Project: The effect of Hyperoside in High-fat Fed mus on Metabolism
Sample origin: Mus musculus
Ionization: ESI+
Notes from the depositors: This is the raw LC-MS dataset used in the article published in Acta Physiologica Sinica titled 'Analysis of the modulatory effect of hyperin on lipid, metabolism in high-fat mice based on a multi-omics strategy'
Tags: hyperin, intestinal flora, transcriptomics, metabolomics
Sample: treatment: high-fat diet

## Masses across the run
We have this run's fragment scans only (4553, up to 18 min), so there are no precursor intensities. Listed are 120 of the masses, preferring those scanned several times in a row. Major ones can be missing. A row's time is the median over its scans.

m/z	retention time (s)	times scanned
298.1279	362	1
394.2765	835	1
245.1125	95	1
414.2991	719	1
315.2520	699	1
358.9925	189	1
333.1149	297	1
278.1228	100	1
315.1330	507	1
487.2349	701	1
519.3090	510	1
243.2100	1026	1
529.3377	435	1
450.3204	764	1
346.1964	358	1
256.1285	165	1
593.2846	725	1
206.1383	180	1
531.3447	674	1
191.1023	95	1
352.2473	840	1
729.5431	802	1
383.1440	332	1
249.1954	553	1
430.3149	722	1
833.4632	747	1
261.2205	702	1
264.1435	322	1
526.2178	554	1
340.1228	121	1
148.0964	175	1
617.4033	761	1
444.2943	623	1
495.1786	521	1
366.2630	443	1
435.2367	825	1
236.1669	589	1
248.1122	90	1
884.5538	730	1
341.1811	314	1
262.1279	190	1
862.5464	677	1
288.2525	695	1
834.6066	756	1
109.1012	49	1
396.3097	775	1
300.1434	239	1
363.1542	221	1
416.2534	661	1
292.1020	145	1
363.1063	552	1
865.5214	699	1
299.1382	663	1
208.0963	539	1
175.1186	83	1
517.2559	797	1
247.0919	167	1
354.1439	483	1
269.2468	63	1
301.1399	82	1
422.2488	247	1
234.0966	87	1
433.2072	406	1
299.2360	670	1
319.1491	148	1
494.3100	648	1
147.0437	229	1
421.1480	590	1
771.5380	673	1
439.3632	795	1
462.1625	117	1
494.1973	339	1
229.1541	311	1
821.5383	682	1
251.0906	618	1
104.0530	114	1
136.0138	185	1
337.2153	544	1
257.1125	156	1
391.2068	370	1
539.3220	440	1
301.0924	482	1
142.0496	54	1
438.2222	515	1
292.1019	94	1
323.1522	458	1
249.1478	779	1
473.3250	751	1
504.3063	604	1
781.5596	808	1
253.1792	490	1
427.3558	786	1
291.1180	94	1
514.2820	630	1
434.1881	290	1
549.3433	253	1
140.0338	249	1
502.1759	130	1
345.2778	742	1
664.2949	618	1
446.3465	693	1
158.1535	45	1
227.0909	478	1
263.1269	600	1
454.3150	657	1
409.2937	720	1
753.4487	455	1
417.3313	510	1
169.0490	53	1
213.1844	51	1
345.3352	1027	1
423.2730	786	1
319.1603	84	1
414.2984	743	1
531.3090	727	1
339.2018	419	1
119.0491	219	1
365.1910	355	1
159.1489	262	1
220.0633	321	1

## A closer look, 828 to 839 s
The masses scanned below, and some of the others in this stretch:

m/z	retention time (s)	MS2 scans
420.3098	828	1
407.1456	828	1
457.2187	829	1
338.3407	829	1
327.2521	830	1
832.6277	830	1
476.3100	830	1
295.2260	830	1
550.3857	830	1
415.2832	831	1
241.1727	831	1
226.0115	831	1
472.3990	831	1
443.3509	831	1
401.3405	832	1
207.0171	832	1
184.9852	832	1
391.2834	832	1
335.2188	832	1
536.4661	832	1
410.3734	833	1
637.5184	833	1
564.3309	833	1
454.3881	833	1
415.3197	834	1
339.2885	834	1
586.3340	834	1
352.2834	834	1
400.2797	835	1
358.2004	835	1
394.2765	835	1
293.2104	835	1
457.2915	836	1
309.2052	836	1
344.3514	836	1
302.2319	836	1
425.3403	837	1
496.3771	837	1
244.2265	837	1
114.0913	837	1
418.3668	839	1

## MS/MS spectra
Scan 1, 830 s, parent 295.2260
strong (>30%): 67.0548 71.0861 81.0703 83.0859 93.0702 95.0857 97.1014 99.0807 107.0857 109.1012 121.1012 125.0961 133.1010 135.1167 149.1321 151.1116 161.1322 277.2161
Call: The ion is C18H31O3+. Estimated probability 1.00.

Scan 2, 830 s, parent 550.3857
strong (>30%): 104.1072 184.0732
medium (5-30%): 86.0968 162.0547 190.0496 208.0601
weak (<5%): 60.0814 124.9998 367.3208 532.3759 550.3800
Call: lysophosphatidylcholine; LPC 20:1; C28H56NO7P; [M+H]+.

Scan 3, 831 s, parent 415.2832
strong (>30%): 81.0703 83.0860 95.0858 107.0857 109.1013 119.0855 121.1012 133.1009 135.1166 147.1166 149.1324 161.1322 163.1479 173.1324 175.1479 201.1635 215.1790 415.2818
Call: Level 3: related to the [M+H-2H2O]+ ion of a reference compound, COC(=O)C(O)CC(C)C1CCC2C3CCC4CC(O)CCC4(C)C3CC(O)C12C, with +CO (+27.9949 Da). Ion formula C26H39O4+. Treat the relationship as a lead only.

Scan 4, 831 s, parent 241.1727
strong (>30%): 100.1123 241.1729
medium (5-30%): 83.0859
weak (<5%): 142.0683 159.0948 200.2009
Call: [M+H]+ of C13H24N2S; a weak lead is N,N'-Dicyclohexylthiourea, S=C(NC1CCCCC1)NC1CCCCC1 or something close to it. Estimated probability 0.61. Likely class: Thioureas.
Possible structures for C13H24N2S [M+H]+ (probability):
N,N'-Dicyclohexylthiourea, S=C(NC1CCCCC1)NC1CCCCC1: 42%
something else: 58%

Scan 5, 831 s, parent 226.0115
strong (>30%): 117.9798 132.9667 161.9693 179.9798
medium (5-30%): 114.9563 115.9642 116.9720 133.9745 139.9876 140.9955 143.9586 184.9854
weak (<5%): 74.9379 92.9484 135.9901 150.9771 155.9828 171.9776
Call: Likely inorganic or metal-containing ion. Estimated probability 0.80.

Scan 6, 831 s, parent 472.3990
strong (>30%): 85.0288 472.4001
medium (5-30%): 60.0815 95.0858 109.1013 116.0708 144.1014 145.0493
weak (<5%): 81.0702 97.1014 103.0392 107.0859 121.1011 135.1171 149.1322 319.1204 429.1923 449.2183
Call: Lipid: CAR 20:0;O (C27H53NO5, [M+H]+). Only the carbons, unsaturation and extra oxygens of the chain are known.

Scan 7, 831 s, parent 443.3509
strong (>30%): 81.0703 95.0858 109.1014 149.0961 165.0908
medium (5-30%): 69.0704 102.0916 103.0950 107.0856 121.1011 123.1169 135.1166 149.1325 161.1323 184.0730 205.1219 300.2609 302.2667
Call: The ion is C29H47O3+. Estimated probability 0.97.
Possible structures for C29H46O3 [M+H]+ (probability):
CC(C)=CCCC(C)=CCCC(C)=CCCC(C)(O)CCc1c(C)c(O)c(C)c(C)c1O: 9%
CC(C)=CCCC(C)=CCCC(C)=CCCC(C)(O)CCc1c(C)c(C)c(O)c(O)c1C: 6%
CCC(C)=CCCC(C)=CCCC(C)=CCC(C)(O)CCc1c(C)c(O)c(C)c(C)c1O: 4%
something else: 81%

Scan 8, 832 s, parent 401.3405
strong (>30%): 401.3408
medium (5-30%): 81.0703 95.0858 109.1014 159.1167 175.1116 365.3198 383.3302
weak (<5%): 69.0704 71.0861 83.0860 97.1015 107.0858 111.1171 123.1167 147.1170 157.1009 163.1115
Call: [M+H]+ of C27H44O2. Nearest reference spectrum 7-Oxocholesterol, CC(C)CCCC(C)C1CCC2C3C(=O)C=C4CC(O)CCC4(C)C3CCC12C; the fit is partial, so an isomer is as likely.

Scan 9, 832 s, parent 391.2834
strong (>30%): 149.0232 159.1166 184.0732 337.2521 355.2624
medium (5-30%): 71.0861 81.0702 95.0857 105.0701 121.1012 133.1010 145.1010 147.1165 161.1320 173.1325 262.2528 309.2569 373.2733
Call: The ion is best explained as C24H39O4+.

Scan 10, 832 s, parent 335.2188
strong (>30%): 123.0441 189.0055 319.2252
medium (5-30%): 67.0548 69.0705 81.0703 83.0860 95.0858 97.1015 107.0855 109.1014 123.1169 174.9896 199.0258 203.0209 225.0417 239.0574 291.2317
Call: Best ion formula, uncertain: C18H32NaO4+. The call may need more than this one scan. Estimated probability 0.65.

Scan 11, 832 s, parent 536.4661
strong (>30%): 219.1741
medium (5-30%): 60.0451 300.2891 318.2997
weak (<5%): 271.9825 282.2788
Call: Best ion formula, uncertain: C33H62NO4+. Estimated probability 0.73.

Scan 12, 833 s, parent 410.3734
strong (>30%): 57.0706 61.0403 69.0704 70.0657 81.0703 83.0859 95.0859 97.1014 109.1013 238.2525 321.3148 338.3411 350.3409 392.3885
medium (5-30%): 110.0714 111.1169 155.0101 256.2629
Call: Fragments with one fitting formula: 109.1013 C8H13+, 97.1014 C7H13+, 95.0859 C7H11+, 83.0859 C6H11+, 81.0703 C6H9+.

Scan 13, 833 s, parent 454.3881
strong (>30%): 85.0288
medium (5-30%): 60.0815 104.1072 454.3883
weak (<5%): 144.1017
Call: Level 3: CAR 20:1 | C27H51NO4 | [M+H]+.

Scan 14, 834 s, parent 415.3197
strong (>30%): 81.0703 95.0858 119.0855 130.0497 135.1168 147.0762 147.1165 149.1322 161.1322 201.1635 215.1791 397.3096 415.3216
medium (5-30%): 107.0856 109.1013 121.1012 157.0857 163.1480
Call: The ion is C27H43O3+. Estimated probability 0.99. Likely class: Steroids and steroid derivatives.
Possible structures for C27H46O5 [M+H-2H2O]+ (probability):
3alpha,7alpha,24-trihydroxy-5beta-cholestan-26-oic acid, CC(CCC(O)C(C)C(=O)O)C1CCC2C3C(O)CC4CC(O)CCC4(C)C3CCC12C: 25%
CC(CCC(O)C(C)C(=O)O)C1CCC2C3CC(O)C4CC(O)CCC4(C)C3CCC12C: 10%
3alpha,12alpha,24R-Trihydroxy-5beta-cholestan-26-oic acid, CC(CCC(O)C(C)C(=O)O)C1CCC2C3CCC4CC(O)CCC4(C)C3CC(O)C12C: 5%
something else: 60%

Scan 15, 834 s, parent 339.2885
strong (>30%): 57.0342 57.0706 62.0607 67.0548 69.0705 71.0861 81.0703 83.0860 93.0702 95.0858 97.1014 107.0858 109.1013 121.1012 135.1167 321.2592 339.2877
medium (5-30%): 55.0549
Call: Likely formula C21H40O4 ([M+H-H2O]+, ion C21H39O3+). Estimated probability 0.96.

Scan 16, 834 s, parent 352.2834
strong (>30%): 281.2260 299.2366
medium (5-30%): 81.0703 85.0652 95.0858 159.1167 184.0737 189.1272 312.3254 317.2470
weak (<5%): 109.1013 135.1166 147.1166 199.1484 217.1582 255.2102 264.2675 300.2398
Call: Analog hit: cholestan-6-oxo-3,5-diol (LMST01010126) | CC(C)CCCC(C)C1CCC2C3CC(=O)C4(O)CC(O)CCC4(C)C3CCC12C | [M+NH4]+ | delta -84.0939 | -C6H12. So [M+NH4]+ of C21H34O3. The formula is firmer than the structure.

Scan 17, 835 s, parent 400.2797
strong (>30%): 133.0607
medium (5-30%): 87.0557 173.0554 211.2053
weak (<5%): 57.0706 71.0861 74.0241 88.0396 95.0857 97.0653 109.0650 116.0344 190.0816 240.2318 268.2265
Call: Likely CCCCCCCCCCCCCC(=O)NCC(=O)NC(CC(N)=O)C(=O)O or a close isomer (C20H37N3O5, [M+H]+). Estimated probability 0.71.

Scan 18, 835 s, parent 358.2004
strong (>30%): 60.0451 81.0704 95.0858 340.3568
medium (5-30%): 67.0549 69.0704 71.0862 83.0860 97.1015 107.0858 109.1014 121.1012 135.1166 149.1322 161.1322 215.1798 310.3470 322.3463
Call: Best ion formula, uncertain: C21H28NO4+. Estimated probability 0.80.

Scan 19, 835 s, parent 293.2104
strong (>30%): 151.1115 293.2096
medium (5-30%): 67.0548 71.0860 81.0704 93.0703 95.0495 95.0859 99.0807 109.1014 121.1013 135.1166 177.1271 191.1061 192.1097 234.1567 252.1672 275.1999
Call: The ion is C18H29O3+. Estimated probability 1.00.

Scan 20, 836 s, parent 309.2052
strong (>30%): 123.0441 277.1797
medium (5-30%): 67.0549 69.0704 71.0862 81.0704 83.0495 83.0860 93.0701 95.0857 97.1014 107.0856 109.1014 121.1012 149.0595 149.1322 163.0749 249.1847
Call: Precursor ion composition C18H29O4+; no structure assigned.

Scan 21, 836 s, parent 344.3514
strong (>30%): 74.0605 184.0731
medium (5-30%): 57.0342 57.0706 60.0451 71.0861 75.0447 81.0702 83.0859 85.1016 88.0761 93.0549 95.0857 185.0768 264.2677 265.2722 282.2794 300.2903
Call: Fragments with one fitting formula: 95.0857 C7H11+, 88.0761 C4H10NO+, 85.1016 C6H13+, 83.0859 C6H11+, 81.0702 C6H9+.

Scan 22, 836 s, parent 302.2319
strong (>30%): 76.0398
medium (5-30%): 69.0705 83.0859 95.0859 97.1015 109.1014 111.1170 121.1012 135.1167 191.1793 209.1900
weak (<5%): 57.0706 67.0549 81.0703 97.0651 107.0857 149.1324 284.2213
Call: Tentatively the lipid FA 14:0;O amide of glycine (C16H31NO4, [M+H]+). Estimated probability 0.85.

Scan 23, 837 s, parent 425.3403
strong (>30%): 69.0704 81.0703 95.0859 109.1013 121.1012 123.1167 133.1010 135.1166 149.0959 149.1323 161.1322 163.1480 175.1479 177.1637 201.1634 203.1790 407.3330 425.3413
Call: Fragments with one fitting formula: 149.1323 C11H17+, 121.1012 C9H13+, 109.1013 C8H13+, 95.0859 C7H11+, 81.0703 C6H9+.

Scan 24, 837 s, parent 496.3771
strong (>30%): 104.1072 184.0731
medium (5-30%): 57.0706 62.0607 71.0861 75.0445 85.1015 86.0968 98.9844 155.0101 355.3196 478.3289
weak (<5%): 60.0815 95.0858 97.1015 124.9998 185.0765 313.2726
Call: Tentatively the lipid LPC O-17:0 (C25H54NO6P, [M+H]+). Estimated probability 0.57.

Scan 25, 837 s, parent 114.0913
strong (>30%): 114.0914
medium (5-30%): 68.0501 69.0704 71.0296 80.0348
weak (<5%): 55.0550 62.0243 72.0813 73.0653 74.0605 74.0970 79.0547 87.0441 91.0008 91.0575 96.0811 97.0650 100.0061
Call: Losses from the precursor: H2O to 96.0811, H2O + NH3 to 79.0547, CH3NO to 69.0704, C2H6O to 68.0501. The ion is C6H12NO+.

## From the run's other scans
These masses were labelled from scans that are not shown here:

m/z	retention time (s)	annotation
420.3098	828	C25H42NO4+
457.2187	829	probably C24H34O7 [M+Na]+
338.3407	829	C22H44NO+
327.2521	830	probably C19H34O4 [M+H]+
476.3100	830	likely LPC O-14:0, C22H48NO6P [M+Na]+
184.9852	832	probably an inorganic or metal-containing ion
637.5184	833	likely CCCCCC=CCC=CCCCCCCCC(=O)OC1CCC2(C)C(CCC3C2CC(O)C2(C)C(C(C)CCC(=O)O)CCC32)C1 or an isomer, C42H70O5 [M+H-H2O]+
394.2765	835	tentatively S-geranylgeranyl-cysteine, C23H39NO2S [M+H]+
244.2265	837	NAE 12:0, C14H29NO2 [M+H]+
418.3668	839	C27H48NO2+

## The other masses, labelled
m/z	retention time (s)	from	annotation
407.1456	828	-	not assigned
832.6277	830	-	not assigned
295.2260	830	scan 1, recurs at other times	C18H31O3+ (perhaps background, or a peak's tail)
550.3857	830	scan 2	LPC 20:1, C28H56NO7P [M+H]+
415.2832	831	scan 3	C26H39O4+
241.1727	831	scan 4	tentatively N,N'-Dicyclohexylthiourea or an isomer, C13H24N2S [M+H]+, usually a lab contaminant
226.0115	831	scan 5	probably an inorganic or metal-containing ion
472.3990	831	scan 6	CAR 20:0;O, C27H53NO5 [M+H]+
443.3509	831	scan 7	C29H47O3+
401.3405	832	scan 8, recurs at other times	tentatively 7-Oxocholesterol or an isomer, C27H44O2 [M+H]+ (perhaps background, or a peak's tail)
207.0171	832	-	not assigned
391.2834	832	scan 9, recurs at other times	C24H39O4+ (perhaps background, or a peak's tail)
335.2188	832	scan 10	tentatively C18H32NaO4+
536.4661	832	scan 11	tentatively C33H62NO4+
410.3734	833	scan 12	not assigned
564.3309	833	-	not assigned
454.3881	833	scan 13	CAR 20:1, C27H51NO4 [M+H]+
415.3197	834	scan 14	C27H43O3+
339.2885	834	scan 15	probably C21H40O4 [M+H-H2O]+
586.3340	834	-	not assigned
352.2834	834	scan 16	probably C21H34O3 [M+NH4]+
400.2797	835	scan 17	likely CCCCCCCCCCCCCC(=O)NCC(=O)NC(CC(N)=O)C(=O)O or an isomer, C20H37N3O5 [M+H]+
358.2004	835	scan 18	tentatively C21H28NO4+
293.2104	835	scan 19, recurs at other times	C18H29O3+ (perhaps background, or a peak's tail)
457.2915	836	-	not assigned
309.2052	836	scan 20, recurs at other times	C18H29O4+ (perhaps background, or a peak's tail)
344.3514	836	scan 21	not assigned
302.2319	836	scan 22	tentatively FA 14:0;O amide of glycine, C16H31NO4 [M+H]+
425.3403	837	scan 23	not assigned
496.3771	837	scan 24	tentatively LPC O-17:0, C25H54NO6P [M+H]+
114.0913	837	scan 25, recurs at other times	probably C6H12NO+ (perhaps background, or a peak's tail)